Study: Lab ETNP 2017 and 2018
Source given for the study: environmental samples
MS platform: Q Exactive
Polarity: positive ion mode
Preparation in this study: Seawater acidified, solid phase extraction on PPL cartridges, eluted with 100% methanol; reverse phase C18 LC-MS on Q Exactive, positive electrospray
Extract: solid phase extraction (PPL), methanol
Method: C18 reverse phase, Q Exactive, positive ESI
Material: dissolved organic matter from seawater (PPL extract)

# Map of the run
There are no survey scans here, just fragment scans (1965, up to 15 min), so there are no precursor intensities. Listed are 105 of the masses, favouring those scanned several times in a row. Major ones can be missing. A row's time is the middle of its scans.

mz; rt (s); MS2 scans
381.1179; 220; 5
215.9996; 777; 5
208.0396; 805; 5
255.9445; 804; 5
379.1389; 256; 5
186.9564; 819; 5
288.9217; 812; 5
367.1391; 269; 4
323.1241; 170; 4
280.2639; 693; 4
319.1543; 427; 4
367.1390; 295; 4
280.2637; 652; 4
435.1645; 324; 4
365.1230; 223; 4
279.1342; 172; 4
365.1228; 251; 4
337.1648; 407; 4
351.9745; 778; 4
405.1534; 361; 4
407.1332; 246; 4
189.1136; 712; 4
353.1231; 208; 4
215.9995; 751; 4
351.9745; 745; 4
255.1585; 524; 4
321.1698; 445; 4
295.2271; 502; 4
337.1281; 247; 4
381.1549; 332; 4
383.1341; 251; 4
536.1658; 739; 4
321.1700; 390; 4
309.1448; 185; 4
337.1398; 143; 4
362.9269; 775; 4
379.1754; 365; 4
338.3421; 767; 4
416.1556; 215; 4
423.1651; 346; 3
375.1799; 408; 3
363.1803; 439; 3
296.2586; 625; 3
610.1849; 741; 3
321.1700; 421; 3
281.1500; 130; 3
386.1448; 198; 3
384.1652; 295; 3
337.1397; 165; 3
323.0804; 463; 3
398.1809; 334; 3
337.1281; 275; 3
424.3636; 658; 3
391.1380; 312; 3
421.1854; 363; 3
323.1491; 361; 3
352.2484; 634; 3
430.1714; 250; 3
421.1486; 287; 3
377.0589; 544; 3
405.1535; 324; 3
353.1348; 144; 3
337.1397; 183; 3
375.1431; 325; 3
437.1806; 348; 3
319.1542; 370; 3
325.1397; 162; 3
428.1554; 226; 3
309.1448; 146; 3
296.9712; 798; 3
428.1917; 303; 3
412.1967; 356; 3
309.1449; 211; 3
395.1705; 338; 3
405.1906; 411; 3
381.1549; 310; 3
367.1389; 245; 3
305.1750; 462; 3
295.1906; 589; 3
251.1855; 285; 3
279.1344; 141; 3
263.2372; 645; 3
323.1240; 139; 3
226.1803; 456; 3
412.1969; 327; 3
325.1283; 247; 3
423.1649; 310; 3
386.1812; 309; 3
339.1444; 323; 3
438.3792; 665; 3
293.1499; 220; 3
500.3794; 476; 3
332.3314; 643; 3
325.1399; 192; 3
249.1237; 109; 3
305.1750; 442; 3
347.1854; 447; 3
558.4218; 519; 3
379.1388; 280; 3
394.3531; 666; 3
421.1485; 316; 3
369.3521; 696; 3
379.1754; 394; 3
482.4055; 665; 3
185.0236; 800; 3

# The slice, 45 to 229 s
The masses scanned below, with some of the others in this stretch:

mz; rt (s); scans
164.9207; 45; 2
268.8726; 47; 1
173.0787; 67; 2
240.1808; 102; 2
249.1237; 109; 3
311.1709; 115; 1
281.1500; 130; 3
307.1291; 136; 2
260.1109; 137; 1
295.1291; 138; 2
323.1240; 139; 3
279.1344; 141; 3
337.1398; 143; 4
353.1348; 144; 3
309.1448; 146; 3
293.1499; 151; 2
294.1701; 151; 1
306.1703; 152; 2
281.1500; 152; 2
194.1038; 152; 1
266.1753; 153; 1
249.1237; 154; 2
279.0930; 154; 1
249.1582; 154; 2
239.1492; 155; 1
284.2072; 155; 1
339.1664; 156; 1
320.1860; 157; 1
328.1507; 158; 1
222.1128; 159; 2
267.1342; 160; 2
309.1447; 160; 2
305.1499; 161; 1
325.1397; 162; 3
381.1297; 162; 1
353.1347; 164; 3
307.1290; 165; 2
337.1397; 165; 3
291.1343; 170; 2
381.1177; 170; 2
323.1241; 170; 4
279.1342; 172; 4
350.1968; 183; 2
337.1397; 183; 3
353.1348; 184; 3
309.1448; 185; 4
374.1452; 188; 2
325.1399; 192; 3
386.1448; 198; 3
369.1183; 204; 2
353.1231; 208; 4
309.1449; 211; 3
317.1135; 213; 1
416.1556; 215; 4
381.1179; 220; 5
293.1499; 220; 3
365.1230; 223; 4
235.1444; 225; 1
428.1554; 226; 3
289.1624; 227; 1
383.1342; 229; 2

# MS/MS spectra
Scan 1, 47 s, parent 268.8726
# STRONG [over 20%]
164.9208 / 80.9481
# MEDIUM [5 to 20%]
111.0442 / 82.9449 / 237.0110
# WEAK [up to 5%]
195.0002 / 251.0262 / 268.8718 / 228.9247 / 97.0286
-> Reads as inorganic or metal-containing ion.

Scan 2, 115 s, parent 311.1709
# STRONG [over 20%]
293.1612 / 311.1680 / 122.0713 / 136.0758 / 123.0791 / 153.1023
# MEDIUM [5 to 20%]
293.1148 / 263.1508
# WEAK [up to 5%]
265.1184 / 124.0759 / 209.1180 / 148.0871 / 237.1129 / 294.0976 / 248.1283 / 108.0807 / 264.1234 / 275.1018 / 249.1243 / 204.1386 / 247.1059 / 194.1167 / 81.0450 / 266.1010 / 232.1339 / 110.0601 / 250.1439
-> Tentative formulas, best first: C14H23N4O4+, score 0.68. Top candidate: [M+H]+ of C14H22N4O4. Under C14H23N4O4+: assigned product ions: 293.1612 C14H21N4O3+, 265.1184 C13H17N2O4+, 263.1508 C13H19N4O2+, 209.1180 C12H17O3+, 153.1023 C8H13N2O+, 136.0758 C8H10NO+, 122.0713 C6H8N3+. Neutral losses: H2O to 293.1612.

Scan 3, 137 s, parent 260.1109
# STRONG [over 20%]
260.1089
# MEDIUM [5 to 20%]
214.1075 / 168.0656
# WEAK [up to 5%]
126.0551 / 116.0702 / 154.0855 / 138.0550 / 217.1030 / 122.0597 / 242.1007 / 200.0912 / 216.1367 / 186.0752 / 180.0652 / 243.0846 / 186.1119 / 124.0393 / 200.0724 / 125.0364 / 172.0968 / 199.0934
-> Neutral losses: NH3 to 243.0846, H2O to 242.1007. Small ions: 172.0968 C8H14NO3+.

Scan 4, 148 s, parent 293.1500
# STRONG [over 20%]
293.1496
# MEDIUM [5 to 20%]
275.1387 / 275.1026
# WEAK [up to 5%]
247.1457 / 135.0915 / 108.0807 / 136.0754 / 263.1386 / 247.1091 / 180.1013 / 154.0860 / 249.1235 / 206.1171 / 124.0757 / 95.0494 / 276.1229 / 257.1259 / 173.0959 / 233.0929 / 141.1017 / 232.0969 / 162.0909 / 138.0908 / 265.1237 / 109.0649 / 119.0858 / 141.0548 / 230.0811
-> Ion C15H21N2O4+, likely [M+H]+ of C15H20N2O4; structure open.
Ranked candidates for C15H20N2O4 [M+H]+: 42% Epiderstatin, CC1CC(C)C(O)=NC1=CC(=O)CC1CC(=O)N=C(O)C1 | 4% CC12C(=O)N3CCCN4C(=O)C1(C)C1(C)C4(O)OC3C21C | 3% CC1=C(N2CC(O)C3(CC4CCC(C3)N4)C2=O)COC1=O | 51% not listed
Peak assignments: 95.0494 C6H7O+ | 108.0807 C7H10N+ | 109.0649 C7H9O+ | 119.0858 C9H11+ | 124.0757 C7H10NO+ | 135.0915 C8H11N2+ | 136.0754 C8H10NO+ | 138.0908 C8H12NO+ | 141.0548 C7H9O3+ | 141.1017 C7H13N2O+ | 154.0860 C8H12NO2+ | 162.0909 C10H12NO+ | 173.0959 C12H13O+ | 180.1013 C10H14NO2+ | 206.1171 C12H16NO2+ (loss of C3H5NO2) | 230.0811 C13H12NO3+ | 232.0969 C13H14NO3+ (loss of C2H7NO) | 233.0929 C12H13N2O3+ (loss of C3H8O) | 249.1235 C13H17N2O3+ (loss of C2H4O) | 263.1386 C14H19N2O3+ (loss of CH2O) | 275.1387 C15H19N2O3+ (loss of H2O) | 276.1229 C15H18NO4+ (loss of NH3) | 293.1496 precursor

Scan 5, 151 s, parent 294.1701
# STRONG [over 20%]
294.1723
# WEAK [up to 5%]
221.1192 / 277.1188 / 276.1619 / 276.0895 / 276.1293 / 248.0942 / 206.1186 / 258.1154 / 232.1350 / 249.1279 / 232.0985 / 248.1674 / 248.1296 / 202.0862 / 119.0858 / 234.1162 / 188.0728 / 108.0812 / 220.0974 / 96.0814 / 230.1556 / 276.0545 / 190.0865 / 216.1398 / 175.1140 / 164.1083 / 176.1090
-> Small ions: 119.0858 C9H11+, 108.0812 C7H10N+.

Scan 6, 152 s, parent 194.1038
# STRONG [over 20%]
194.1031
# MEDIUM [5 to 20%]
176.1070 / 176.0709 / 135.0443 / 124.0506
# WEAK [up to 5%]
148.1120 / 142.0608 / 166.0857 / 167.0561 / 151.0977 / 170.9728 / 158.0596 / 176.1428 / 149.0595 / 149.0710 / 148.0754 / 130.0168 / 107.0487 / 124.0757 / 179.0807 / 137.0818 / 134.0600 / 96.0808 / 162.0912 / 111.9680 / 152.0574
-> Composition C8H12N5O+; not identified further. A better scan would help confirm this.

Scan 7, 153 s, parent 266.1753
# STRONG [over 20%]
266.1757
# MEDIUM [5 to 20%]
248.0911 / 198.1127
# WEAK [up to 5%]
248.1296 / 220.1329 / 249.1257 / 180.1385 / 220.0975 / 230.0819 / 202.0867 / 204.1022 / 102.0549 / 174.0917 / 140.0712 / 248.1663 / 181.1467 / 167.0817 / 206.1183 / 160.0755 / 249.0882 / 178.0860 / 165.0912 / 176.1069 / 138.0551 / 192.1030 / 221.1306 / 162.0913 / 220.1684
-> Composition C15H24NO3+; not identified further.

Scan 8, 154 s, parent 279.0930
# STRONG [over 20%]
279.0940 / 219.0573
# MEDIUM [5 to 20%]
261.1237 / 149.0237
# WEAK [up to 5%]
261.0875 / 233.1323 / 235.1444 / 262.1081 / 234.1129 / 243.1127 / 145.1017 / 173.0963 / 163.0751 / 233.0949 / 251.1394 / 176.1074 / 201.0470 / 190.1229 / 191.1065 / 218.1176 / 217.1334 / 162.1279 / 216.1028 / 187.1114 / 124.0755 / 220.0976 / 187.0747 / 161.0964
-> Best ion formula, uncertain: C18H16OP+.

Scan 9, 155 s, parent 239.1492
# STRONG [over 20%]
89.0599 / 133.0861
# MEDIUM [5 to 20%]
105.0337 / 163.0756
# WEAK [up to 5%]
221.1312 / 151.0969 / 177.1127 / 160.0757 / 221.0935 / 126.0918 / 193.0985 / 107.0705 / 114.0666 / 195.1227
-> Likely pentaethylene glycol, OCCOCCOCCOCCOCCO (C10H22O6, [M+H]+). Likely class: Organooxygen compounds.
Ranked candidates for C10H22O6 [M+H]+: 81% pentaethylene glycol, OCCOCCOCCOCCOCCO | 19% not listed
Peak assignments: 89.0599 C4H9O2+ from *CCOCCO | 105.0337 C7H5O+ | 133.0861 C6H13O3+ from *CCOCCOCCO

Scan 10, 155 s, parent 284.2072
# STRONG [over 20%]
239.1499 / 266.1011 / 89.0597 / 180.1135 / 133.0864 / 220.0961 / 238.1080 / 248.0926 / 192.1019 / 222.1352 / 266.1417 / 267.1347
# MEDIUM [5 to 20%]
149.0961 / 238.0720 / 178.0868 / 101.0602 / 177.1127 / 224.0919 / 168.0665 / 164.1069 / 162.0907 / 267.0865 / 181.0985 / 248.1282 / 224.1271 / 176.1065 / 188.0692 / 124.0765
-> Composition C12H30NO6+; not identified further. A better scan would help confirm this.

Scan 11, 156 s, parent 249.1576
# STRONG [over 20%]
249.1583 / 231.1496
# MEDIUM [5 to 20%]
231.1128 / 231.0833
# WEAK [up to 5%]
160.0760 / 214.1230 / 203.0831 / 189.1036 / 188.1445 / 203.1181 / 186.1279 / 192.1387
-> Composition C12H22N2NaO2+; not identified further. Another ion of the same compound would help confirm this.

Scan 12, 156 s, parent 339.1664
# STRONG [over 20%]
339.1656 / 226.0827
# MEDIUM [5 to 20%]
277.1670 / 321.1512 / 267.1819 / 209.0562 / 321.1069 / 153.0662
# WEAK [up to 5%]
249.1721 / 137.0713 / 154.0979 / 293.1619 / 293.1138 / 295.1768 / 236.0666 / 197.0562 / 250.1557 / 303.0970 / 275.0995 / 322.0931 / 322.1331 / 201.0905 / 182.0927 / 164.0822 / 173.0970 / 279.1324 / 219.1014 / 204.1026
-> Best ion formula, uncertain: C15H23N4O5+.
Peak assignments: 137.0713 C7H9N2O+ | 153.0662 C7H9N2O2+ | 154.0979 C7H12N3O+ | 197.0562 C8H9N2O4+ | 209.0562 C9H9N2O4+ | 226.0827 C9H12N3O4+ | 236.0666 C10H10N3O4+ | 249.1721 C13H21N4O+ (loss of C2H2O4) | 250.1557 C13H20N3O2+ (loss of C2H3NO3) | 267.1819 C13H23N4O2+ (loss of C2O3) | 277.1670 C14H21N4O2+ (loss of CH2O3) | 293.1138 C14H17N2O5+ (loss of CH6N2) | 293.1619 C14H21N4O3+ (loss of CH2O2) | 295.1768 C14H23N4O3+ (loss of CO2) | 339.1656 precursor

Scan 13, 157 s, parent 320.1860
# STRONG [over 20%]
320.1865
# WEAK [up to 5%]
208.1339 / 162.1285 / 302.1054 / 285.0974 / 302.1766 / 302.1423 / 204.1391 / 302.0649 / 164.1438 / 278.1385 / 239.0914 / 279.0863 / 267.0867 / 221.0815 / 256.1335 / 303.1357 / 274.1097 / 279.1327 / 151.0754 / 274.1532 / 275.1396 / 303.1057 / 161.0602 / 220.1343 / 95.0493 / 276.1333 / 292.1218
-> Best ion formula, uncertain: C18H26NO4+.

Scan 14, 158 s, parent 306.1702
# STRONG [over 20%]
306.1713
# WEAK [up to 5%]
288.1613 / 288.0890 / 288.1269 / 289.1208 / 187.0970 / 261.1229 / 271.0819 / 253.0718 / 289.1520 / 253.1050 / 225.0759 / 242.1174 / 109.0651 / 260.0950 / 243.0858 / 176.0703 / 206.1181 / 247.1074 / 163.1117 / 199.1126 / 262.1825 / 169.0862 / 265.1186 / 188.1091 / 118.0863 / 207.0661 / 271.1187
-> Best ion formula, uncertain: C17H24NO4+.

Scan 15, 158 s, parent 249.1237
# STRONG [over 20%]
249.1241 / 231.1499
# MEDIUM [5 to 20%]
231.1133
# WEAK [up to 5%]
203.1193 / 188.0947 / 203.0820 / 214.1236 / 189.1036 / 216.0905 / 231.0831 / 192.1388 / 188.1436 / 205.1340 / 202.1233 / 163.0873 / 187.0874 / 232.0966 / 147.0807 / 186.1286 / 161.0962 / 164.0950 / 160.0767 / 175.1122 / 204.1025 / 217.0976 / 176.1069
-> Composition C13H17N2O3+; not identified further.

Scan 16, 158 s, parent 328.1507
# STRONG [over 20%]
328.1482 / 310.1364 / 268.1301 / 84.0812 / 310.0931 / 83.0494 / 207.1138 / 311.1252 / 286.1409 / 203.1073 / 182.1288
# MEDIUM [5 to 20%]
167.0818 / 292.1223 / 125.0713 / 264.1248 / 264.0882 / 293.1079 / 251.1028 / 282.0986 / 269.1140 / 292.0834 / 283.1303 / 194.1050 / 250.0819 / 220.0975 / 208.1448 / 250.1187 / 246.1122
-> Neutral losses: NH3 to 311.1252, C2H2O to 286.1409, C2H4O2 to 268.1301, C8H13NO5 to 125.0713. Small ions: 167.0818 C8H11N2O2+, 125.0713 C6H9N2O+, 84.0812 C5H10N+, 83.0494 C5H7O+. Possible markers: 84.0812 (lysine or pipecolate immonium).

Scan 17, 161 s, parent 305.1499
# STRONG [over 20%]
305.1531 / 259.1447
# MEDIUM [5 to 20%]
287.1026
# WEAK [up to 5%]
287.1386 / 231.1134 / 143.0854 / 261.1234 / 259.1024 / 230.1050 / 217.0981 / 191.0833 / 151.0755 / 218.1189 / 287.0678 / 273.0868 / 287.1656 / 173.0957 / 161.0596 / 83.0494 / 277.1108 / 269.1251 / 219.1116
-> Tentative formulas, best first: C16H21N2O4+, score 0.95. Top candidate: [M+H]+ of C16H20N2O4. Under C16H21N2O4+: assigned ions: 287.1386 C16H19N2O3+, 259.1447 C15H19N2O2+, 231.1134 C13H15N2O2+. Neutral losses: CH2O2 to 259.1447.

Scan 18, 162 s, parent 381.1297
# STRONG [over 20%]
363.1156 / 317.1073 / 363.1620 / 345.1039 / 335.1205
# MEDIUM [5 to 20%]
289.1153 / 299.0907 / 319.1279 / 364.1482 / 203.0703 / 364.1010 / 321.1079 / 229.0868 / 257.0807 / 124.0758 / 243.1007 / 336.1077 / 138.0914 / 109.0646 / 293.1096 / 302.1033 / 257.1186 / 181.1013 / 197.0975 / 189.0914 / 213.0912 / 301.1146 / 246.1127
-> Neutral losses: CH3NO to 336.1077, C2H4O2 to 321.1079. Small ions: 138.0914 C8H12NO+, 124.0758 C7H10NO+, 109.0646 C7H9O+.

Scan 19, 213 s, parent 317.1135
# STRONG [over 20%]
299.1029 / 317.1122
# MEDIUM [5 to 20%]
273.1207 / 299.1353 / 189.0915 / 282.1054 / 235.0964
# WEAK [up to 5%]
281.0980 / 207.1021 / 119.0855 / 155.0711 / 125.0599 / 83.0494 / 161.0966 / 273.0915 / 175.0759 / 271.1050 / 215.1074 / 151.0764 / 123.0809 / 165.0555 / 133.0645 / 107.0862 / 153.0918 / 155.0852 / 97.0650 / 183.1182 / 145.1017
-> Composition C16H17N2O5+; not identified further. A better scan would help confirm this.
Peak assignments: 83.0494 C5H7O+ | 119.0855 C9H11+ | 125.0599 C7H9O2+ | 155.0711 C8H11O3+ | 161.0966 C11H13O+ | 189.0915 C12H13O2+ | 207.1021 C12H15O3+ | 235.0964 C13H15O4+ (loss of C3H2N2O) | 299.1029 C16H15N2O4+ (loss of H2O) | 317.1122 precursor

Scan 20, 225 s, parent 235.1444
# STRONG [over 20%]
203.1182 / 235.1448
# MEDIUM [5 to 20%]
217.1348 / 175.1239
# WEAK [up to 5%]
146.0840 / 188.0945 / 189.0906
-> Ion C13H19N2O2+, likely [M+H]+ of C13H18N2O2; structure open.
Peak assignments: 175.1239 C11H15N2+ (loss of C2H4O2) | 203.1182 C12H15N2O+ (loss of CH4O) | 217.1348 C13H17N2O+ (loss of H2O) | 235.1448 precursor

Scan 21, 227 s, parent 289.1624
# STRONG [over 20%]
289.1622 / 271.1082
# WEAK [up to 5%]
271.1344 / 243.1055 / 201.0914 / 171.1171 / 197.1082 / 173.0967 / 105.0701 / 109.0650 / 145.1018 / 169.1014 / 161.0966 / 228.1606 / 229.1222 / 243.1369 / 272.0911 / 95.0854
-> Best ion formula, uncertain: C12H26NaO6+. Another ion of the same compound would help confirm this.

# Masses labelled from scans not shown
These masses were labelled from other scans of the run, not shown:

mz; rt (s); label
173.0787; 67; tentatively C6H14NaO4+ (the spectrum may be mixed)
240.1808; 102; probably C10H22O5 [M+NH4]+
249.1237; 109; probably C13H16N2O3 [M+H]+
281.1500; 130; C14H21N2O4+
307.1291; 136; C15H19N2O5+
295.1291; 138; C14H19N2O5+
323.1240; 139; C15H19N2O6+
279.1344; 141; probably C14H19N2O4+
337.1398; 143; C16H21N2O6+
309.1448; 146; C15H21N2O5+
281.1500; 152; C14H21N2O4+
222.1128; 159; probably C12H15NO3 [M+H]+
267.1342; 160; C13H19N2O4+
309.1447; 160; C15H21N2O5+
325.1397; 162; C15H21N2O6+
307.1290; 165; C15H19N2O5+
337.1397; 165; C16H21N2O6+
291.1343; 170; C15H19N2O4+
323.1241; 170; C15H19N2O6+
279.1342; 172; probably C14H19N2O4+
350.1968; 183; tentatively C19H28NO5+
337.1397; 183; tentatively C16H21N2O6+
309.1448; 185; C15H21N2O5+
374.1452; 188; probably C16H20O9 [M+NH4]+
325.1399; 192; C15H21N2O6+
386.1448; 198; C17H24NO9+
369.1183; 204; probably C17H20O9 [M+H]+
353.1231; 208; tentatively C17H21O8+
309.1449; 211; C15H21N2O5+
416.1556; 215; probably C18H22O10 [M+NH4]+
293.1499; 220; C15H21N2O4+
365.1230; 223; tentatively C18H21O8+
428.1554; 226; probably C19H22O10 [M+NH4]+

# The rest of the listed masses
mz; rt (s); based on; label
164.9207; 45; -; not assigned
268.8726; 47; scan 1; probably an inorganic or metal-containing ion
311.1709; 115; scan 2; not assigned
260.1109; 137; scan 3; not assigned
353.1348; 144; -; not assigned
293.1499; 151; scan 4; probably C15H20N2O4 [M+H]+
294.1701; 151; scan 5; not assigned
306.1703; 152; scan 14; tentatively C17H24NO4+
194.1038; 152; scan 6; probably C8H12N5O+
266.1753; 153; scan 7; probably C15H24NO3+
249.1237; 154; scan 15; probably C13H17N2O3+
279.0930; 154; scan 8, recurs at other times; tentatively C18H16OP+ (perhaps background, or a peak's tail)
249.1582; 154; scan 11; probably C12H22N2NaO2+
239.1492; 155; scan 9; likely pentaethylene glycol, C10H22O6 [M+H]+, usually a lab contaminant
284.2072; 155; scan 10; probably C12H30NO6+
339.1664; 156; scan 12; tentatively C15H23N4O5+
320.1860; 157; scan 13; tentatively C18H26NO4+
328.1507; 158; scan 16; not assigned
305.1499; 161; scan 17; not assigned
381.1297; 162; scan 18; not assigned
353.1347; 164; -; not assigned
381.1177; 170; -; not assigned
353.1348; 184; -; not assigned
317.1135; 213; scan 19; probably C16H17N2O5+
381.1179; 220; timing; probably [M+H-H2O]+ of the molecule that gives 416.1556 (C18H22O10)
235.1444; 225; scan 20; probably C13H18N2O2 [M+H]+
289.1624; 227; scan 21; tentatively C12H26NaO6+
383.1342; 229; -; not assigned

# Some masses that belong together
- At 215 s, 2 masses probably come from one molecule, C18H22O10: 416.1556 [M+NH4]+ and 381.1179 [M+H-H2O]+.